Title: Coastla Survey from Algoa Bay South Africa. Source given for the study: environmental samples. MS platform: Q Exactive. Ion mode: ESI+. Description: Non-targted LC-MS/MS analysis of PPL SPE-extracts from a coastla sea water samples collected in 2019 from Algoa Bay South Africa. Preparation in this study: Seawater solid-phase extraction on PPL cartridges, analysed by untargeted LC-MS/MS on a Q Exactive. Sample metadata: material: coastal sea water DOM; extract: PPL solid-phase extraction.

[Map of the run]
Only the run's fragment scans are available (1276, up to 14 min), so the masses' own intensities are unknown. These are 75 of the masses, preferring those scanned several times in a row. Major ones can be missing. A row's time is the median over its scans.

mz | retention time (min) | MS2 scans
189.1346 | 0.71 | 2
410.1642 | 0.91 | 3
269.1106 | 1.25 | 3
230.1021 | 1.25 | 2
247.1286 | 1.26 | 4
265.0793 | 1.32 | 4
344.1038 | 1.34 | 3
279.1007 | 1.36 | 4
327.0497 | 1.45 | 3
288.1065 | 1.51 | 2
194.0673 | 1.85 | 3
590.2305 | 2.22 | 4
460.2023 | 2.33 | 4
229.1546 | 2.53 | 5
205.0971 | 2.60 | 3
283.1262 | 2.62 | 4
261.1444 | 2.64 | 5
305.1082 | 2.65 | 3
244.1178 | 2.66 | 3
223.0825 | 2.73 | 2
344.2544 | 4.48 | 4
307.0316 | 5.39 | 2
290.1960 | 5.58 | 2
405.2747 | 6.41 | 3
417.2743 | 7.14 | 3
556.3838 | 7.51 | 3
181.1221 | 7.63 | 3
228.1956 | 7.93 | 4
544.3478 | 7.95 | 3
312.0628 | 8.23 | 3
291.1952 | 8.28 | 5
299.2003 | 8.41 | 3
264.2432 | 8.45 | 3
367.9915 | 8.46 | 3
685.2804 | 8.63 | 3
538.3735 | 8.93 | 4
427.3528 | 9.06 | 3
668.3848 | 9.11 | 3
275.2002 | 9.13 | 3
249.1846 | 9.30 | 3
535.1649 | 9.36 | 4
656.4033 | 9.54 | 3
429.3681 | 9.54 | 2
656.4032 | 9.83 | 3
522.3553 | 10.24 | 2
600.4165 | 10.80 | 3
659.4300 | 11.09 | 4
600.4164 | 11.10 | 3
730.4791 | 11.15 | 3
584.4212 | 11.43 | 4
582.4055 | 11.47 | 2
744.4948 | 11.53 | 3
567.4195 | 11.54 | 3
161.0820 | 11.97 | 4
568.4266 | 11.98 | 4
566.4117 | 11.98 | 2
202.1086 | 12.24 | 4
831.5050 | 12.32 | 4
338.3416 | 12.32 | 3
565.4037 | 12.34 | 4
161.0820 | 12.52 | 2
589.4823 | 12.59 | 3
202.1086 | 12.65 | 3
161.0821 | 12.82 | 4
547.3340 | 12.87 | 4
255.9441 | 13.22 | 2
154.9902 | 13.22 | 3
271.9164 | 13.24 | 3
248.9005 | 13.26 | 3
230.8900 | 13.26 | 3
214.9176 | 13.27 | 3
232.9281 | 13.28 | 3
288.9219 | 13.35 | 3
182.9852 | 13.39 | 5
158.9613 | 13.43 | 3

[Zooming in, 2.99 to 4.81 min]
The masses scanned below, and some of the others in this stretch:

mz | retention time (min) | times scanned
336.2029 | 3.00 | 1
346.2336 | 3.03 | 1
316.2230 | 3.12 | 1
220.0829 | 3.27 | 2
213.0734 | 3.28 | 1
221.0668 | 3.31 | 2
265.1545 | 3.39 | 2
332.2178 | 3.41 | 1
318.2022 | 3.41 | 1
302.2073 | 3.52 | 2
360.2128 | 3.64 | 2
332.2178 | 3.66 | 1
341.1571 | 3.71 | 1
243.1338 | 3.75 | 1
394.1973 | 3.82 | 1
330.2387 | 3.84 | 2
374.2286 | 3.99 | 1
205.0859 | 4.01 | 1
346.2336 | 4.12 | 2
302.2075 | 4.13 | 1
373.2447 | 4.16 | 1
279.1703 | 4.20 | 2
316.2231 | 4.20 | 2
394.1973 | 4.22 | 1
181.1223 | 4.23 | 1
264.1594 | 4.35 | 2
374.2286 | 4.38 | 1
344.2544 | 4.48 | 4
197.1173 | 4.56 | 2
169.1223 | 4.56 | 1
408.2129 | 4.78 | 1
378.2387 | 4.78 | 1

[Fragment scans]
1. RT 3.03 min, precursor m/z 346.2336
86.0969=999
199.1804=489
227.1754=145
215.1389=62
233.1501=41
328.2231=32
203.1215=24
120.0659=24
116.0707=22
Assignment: Likely formula C16H31N3O5 ([M+H]+, ion C16H32N3O5+).
Annotated peaks:
  233.1501 C10H21N2O4+ (C6H11NO lost)
  227.1754 C12H23N2O2+ (C4H9NO3 lost)
  215.1389 C10H19N2O3+ (C6H13NO2 lost)
  199.1804 C11H23N2O+ (C5H9NO4 lost)
  86.0969 C5H12N+

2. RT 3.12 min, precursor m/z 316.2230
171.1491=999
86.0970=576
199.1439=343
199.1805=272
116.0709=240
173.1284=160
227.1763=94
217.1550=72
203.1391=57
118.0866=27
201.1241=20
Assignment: Likely formula C15H29N3O4 ([M+H]+, ion C15H30N3O4+).
Annotated peaks:
  227.1763 C12H23N2O2+ (C3H7NO2 lost)
  217.1550 C10H21N2O3+ (C5H9NO lost)
  203.1391 C9H19N2O3+ (C6H11NO lost)
  199.1805 C11H23N2O+ (C4H7NO3 lost)
  199.1439 C10H19N2O2+ (C5H11NO2 lost)
  173.1284 C8H17N2O2+ (C7H13NO2 lost)
  171.1491 C9H19N2O+ (C6H11NO3 lost)
  116.0709 C5H10NO2+
  86.0970 C5H12N+

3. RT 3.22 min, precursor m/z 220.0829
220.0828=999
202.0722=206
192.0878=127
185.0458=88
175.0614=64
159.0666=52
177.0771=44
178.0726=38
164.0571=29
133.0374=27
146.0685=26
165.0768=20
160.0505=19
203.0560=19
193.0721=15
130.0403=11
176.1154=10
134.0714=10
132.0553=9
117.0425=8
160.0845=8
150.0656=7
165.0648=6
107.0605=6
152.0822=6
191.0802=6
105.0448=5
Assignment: Level 2: C9H9N5O2 | [M+H]+ | CCC(=O)c1cnc2[nH]c(N)nc(=O)c2n1 Isomers are not excluded.
Annotated peaks:
  220.0828 precursor
  203.0560 C9H7N4O2+ (NH3 lost)
  202.0722 C9H8N5O+ (H2O lost)
  193.0721 C8H9N4O2+ (HCN lost)
  192.0878 C8H10N5O+ (CO lost)
  185.0458 C9H5N4O+ (H2O + NH3 lost)
  178.0726 C7H8N5O+ (C2H2O lost)
  177.0771 C8H9N4O+ (HNCO lost)
  175.0614 C8H7N4O+ (CH3NO lost)
  165.0768 C7H9N4O+ (C2HNO lost)
  164.0571 C6H6N5O+ from *c1cnc2[nH]c(N)nc(=O)c2n1
  160.0505 C8H6N3O+ (CH4N2O lost)
  159.0666 C8H7N4+ (CH3NO2 lost)
  152.0822 C7H10N3O+ (C2N2O lost)
  150.0656 C7H8N3O+ (C2H2N2O lost)
  134.0714 C7H8N3+ (C2H2N2O2 lost)
  132.0553 C7H6N3+ (C2H4N2O2 lost)
  130.0403 C7H4N3+ (C2H6N2O2 lost)
  107.0605 C6H7N2+ (C3H3N3O2 lost)
  105.0448 C6H5N2+ (C3H5N3O2 lost)

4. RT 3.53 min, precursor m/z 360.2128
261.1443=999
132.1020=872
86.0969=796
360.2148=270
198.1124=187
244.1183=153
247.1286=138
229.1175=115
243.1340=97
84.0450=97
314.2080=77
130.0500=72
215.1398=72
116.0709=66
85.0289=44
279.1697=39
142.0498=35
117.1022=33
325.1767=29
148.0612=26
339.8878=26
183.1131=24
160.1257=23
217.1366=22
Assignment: Likely formula C16H29N3O6 ([M+H]+, ion C16H30N3O6+).
Annotated peaks:
  360.2148 precursor
  314.2080 C15H28N3O4+ (CH2O2 lost)
  261.1443 C11H21N2O5+ (C5H9NO lost)
  247.1286 C10H19N2O5+ (C6H11NO lost)
  244.1183 C11H18NO5+ (C5H12N2O lost)
  243.1340 C11H19N2O4+ (C5H11NO2 lost)
  215.1398 C10H19N2O3+ (C6H11NO3 lost)
  198.1124 C10H16NO3+ (C6H14N2O3 lost)
  132.1020 C6H14NO2+
  130.0500 C5H8NO3+
  116.0709 C5H10NO2+
  86.0969 C5H12N+
  85.0289 C4H5O2+
  84.0450 C4H6NO+

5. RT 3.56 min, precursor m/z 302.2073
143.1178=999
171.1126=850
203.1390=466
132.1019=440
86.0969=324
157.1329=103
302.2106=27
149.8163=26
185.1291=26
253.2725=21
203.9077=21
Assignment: Likely formula C14H27N3O4 ([M+H]+, ion C14H28N3O4+).
Candidates for C14H27N3O4 [M+H]+, with the chance of each:
  Val-Ala-Ile, CCC(C)C(NC(=O)C(C)NC(=O)C(N)C(C)C)C(=O)O, p=12%
  Val-Ala-Leu, CC(C)CC(NC(=O)C(C)NC(=O)C(N)C(C)C)C(=O)O, p=9%
  not listed, p=79%
Annotated peaks:
  302.2106 precursor
  203.1390 C9H19N2O3+ (C5H9NO lost)
  171.1126 C8H15N2O2+ (C6H13NO2 lost)
  157.1329 C8H17N2O+ (C6H11NO3 lost)
  143.1178 C7H15N2O+ (C7H13NO3 lost)
  132.1019 C6H14NO2+ (C8H14N2O2 lost)
  86.0969 C5H12N+

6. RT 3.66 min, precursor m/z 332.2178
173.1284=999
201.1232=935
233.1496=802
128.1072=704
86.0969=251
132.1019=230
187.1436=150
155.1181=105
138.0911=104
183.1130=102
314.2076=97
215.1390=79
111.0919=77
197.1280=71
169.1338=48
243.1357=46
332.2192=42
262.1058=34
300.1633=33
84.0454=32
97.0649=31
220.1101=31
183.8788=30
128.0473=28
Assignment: Likely formula C15H29N3O5 ([M+H]+, ion C15H30N3O5+). Class: Polypeptides.
Candidates for C15H29N3O5 [M+H]+, with the chance of each:
  Val-Thr-Ile, CCC(C)C(NC(=O)C(NC(=O)C(N)C(C)C)C(C)O)C(=O)O, p=8%
  Val-Thr-Leu, CC(C)CC(NC(=O)C(NC(=O)C(N)C(C)C)C(C)O)C(=O)O, p=6%
  not listed, p=86%
Annotated peaks:
  332.2192 precursor
  314.2076 C15H28N3O4+ (H2O lost)
  233.1496 C10H21N2O4+ (C5H9NO lost)
  215.1390 C10H19N2O3+ (C5H11NO2 lost)
  201.1232 C9H17N2O3+ (C6H13NO2 lost)
  197.1280 C10H17N2O2+ (C5H13NO3 lost)
  187.1436 C9H19N2O2+ (C6H11NO3 lost)
  183.1130 C9H15N2O2+ (C6H15NO3 lost)
  173.1284 C8H17N2O2+ (C7H13NO3 lost)
  169.1338 C9H17N2O+ (C6H13NO4 lost)
  155.1181 C8H15N2O+ (C7H15NO4 lost)
  138.0911 C8H12NO+ (C7H18N2O4 lost)
  132.1019 C6H14NO2+
  128.1072 C7H14NO+
  111.0919 C6H11N2+
  86.0969 C5H12N+

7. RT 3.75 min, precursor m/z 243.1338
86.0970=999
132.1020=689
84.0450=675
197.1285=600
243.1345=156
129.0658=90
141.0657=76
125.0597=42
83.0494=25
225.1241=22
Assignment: Likely formula C11H18N2O4 ([M+H]+, ion C11H19N2O4+).
Candidates for C11H18N2O4 [M+H]+, with the chance of each:
  3-(5-butan-2-yl-3,6-dioxopiperazin-2-yl)propanoic acid, CCC(C)C1NC(=O)C(CCC(=O)O)NC1=O, p=4%
  PyroglutamylIsoleucine, CCC(C)C(NC(=O)C1CCC(=O)N1)C(=O)O, p=4%
  Pyroglutamylleucine, CC(C)CC(NC(=O)C1CCC(=O)N1)C(=O)O, p=4%
  not listed, p=88%
Annotated peaks:
  243.1345 precursor
  197.1285 C10H17N2O2+ (CH2O2 lost)
  141.0657 C6H9N2O2+ (C5H10O2 lost)
  132.1020 C6H14NO2+ (C5H5NO2 lost)
  129.0658 C5H9N2O2+ (C6H10O2 lost)
  125.0597 C7H9O2+ (C4H10N2O2 lost)
  86.0970 C5H12N+ (C6H7NO4 lost)
  84.0450 C4H6NO+ (C7H13NO3 lost)

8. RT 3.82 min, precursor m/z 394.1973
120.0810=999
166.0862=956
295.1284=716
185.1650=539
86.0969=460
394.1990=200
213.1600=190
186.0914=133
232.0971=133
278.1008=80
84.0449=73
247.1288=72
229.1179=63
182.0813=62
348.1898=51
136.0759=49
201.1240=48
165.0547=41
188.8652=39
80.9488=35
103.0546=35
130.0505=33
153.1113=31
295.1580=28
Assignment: Likely formula C19H27N3O6 ([M+H]+, ion C19H28N3O6+). Class: Carboxylic acids and derivatives.
Annotated peaks:
  394.1990 precursor
  295.1284 C14H19N2O5+ (C5H9NO lost)
  247.1288 C10H19N2O5+ (C9H9NO lost)
  232.0971 C13H14NO3+ (C6H14N2O3 lost)
  229.1179 C10H17N2O4+ (C9H11NO2 lost)
  213.1600 C11H21N2O2+ (C8H7NO4 lost)
  201.1240 C9H17N2O3+ (C10H11NO3 lost)
  186.0914 C12H12NO+
  185.1650 C10H21N2O+
  182.0813 C9H12NO3+
  166.0862 C9H12NO2+
  165.0547 C9H9O3+
  136.0759 C8H10NO+
  120.0810 C8H10N+
  86.0969 C5H12N+
  84.0449 C4H6NO+

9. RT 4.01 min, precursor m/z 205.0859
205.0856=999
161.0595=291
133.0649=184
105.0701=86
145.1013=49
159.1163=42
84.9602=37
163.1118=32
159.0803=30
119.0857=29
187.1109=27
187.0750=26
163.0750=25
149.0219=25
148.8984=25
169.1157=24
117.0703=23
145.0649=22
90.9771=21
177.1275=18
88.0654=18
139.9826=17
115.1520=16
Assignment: Composition C12H13O3+; not identified further.
Annotated peaks:
  205.0856 precursor
  187.0750 C12H11O2+ (H2O lost)
  163.0750 C10H11O2+ (C2H2O lost)
  161.0595 C10H9O2+ (C2H4O lost)
  159.0803 C11H11O+ (CH2O2 lost)
  145.0649 C10H9O+ (C2H4O2 lost)
  133.0649 C9H9O+ (C3H4O2 lost)
  119.0857 C9H11+ (C3H2O3 lost)
  117.0703 C9H9+ (C3H4O3 lost)
  105.0701 C8H9+ (C4H4O3 lost)

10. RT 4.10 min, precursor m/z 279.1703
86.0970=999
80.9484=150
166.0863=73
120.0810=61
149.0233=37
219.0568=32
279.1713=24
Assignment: Likely formula C15H22N2O3 ([M+H]+, ion C15H23N2O3+). Class: Carboxylic acids and derivatives.
Candidates for C15H22N2O3 [M+H]+, with the chance of each:
  H-Leu-Phe-OH, CC(C)CC(N)C(=O)NC(Cc1ccccc1)C(=O)O, p=21%
  H-Ile-Phe, CCC(C)C(N)C(=O)NC(Cc1ccccc1)C(=O)O, p=12%
  not listed, p=67%
Annotated peaks:
  279.1713 precursor
  166.0863 C9H12NO2+ (C6H11NO lost)
  120.0810 C8H10N+ (C7H13NO3 lost)
  86.0970 C5H12N+ (C10H11NO3 lost)

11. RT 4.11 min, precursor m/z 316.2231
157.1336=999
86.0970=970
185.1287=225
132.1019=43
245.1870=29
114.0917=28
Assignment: Likely formula C15H29N3O4 ([M+H]+, ion C15H30N3O4+).
Candidates for C15H29N3O4 [M+H]+, with the chance of each:
  Ala-Ile-Ile, CCC(C)C(NC(=O)C(NC(=O)C(C)N)C(C)CC)C(=O)O, p=8%
  Ala-Ile-Leu, CCC(C)C(NC(=O)C(C)N)C(=O)NC(CC(C)C)C(=O)O, p=6%
  Ala-Leu-Ile, CCC(C)C(NC(=O)C(CC(C)C)NC(=O)C(C)N)C(=O)O, p=5%
  Ala-Leu-Leu, CC(C)CC(NC(=O)C(CC(C)C)NC(=O)C(C)N)C(=O)O, p=3%
  not listed, p=78%
Annotated peaks:
  185.1287 C9H17N2O2+ (C6H13NO2 lost)
  157.1336 C8H17N2O+ (C7H13NO3 lost)
  132.1019 C6H14NO2+ (C9H16N2O2 lost)
  86.0970 C5H12N+

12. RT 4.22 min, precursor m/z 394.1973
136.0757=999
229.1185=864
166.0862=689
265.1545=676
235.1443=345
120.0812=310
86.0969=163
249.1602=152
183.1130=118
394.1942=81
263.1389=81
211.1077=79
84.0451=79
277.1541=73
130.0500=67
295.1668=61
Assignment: Likely formula C19H27N3O6 ([M+H]+, ion C19H28N3O6+).
Candidates for C19H27N3O6 [M+H]+, with the chance of each:
  CC(C)C(NC(=O)CCC(N)C(=O)O)C(=O)NC(Cc1ccccc1)C(=O)O (in silico), p=12%
  not listed, p=88%
Annotated peaks:
  394.1942 precursor
  277.1541 C15H21N2O3+ (C4H7NO3 lost)
  265.1545 C14H21N2O3+ (C5H7NO3 lost)
  263.1389 C14H19N2O3+ (C5H9NO3 lost)
  249.1602 C14H21N2O2+ (C5H7NO4 lost)
  235.1443 C13H19N2O2+ (C6H9NO4 lost)
  229.1185 C10H17N2O4+ (C9H11NO2 lost)
  211.1077 C10H15N2O3+ (C9H13NO3 lost)
  183.1130 C9H15N2O2+
  166.0862 C9H12NO2+
  136.0757 C8H10NO+
  130.0500 C5H8NO3+
  120.0812 C8H10N+
  86.0969 C5H12N+
  84.0451 C4H6NO+

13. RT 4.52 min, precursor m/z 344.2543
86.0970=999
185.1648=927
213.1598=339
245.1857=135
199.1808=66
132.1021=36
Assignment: [M+H]+ of C17H33N3O4; a weak lead is Val-Leu-Ile, CCC(C)C(NC(=O)C(CC(C)C)NC(=O)C(N)C(C)C)C(=O)O or something close to it.
Annotated peaks:
  245.1857 C12H25N2O3+ (C5H9NO lost)
  213.1598 C11H21N2O2+ (C6H13NO2 lost)
  199.1808 C11H23N2O+ (C6H11NO3 lost)
  185.1648 C10H21N2O+ (C7H13NO3 lost)
  86.0970 C5H12N+

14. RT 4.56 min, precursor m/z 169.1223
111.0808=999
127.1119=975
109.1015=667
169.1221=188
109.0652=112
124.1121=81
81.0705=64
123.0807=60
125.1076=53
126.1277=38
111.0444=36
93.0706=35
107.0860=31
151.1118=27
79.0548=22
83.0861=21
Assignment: Composition C10H17O2+; not identified further.
Annotated peaks:
  169.1221 precursor
  127.1119 C8H15O+ (C2H2O lost)
  123.0807 C8H11O+ (C2H6O lost)
  111.0808 C7H11O+ (C3H6O lost)
  109.1015 C8H13+ (C2H4O2 lost)
  109.0652 C7H9O+ (C3H8O lost)
  81.0705 C6H9+ (C4H8O2 lost)

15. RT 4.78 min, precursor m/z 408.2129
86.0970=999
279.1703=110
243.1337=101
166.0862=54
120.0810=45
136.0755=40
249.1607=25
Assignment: Likely formula C20H29N3O6 ([M+H]+, ion C20H30N3O6+).
Candidates for C20H29N3O6 [M+H]+, with the chance of each:
  CC(C)CC(NC(=O)CCC(N)C(=O)O)C(=O)NC(Cc1ccccc1)C(=O)O (in silico), p=20%
  CCC(C)C(NC(=O)CCC(N)C(=O)O)C(=O)NC(Cc1ccccc1)C(=O)O, p=12%
  not listed, p=68%
Annotated peaks:
  279.1703 C15H23N2O3+ (C5H7NO3 lost)
  243.1337 C11H19N2O4+ (C9H11NO2 lost)
  166.0862 C9H12NO2+
  120.0810 C8H10N+
  86.0970 C5H12N+

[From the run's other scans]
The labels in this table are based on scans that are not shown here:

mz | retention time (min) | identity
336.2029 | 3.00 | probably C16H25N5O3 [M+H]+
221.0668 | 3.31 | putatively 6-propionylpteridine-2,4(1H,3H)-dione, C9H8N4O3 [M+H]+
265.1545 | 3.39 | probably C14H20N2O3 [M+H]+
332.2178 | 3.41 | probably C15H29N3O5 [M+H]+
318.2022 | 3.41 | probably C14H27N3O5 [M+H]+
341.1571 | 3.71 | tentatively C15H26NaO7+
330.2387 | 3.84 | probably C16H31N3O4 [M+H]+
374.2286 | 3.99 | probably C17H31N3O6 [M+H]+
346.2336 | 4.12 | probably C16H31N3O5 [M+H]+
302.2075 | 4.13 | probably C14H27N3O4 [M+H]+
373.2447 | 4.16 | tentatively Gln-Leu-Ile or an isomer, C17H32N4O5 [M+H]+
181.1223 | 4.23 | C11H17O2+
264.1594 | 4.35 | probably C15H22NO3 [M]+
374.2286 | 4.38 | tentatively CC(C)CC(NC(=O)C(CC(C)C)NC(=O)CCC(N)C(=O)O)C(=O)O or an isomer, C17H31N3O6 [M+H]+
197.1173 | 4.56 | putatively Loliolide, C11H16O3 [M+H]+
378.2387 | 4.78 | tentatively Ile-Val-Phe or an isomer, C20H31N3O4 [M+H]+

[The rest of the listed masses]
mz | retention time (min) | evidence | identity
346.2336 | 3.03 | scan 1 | probably C16H31N3O5 [M+H]+
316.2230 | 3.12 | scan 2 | probably C15H29N3O4 [M+H]+
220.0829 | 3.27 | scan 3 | putatively CCC(=O)c1cnc2[nH]c(N)nc(=O)c2n1, C9H9N5O2 [M+H]+
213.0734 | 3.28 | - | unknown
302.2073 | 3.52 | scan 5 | probably C14H27N3O4 [M+H]+
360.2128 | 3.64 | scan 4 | probably C16H29N3O6 [M+H]+
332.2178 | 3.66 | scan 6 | probably C15H29N3O5 [M+H]+
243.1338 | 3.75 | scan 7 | probably C11H18N2O4 [M+H]+
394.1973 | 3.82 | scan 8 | probably C19H27N3O6 [M+H]+
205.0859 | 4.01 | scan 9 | C12H13O3+
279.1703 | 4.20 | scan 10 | probably C15H22N2O3 [M+H]+
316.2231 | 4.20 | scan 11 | probably C15H29N3O4 [M+H]+
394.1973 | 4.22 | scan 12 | probably C19H27N3O6 [M+H]+
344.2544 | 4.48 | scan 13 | tentatively Val-Leu-Ile or an isomer, C17H33N3O4 [M+H]+
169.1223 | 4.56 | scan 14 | C10H17O2+
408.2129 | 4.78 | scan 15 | probably C20H29N3O6 [M+H]+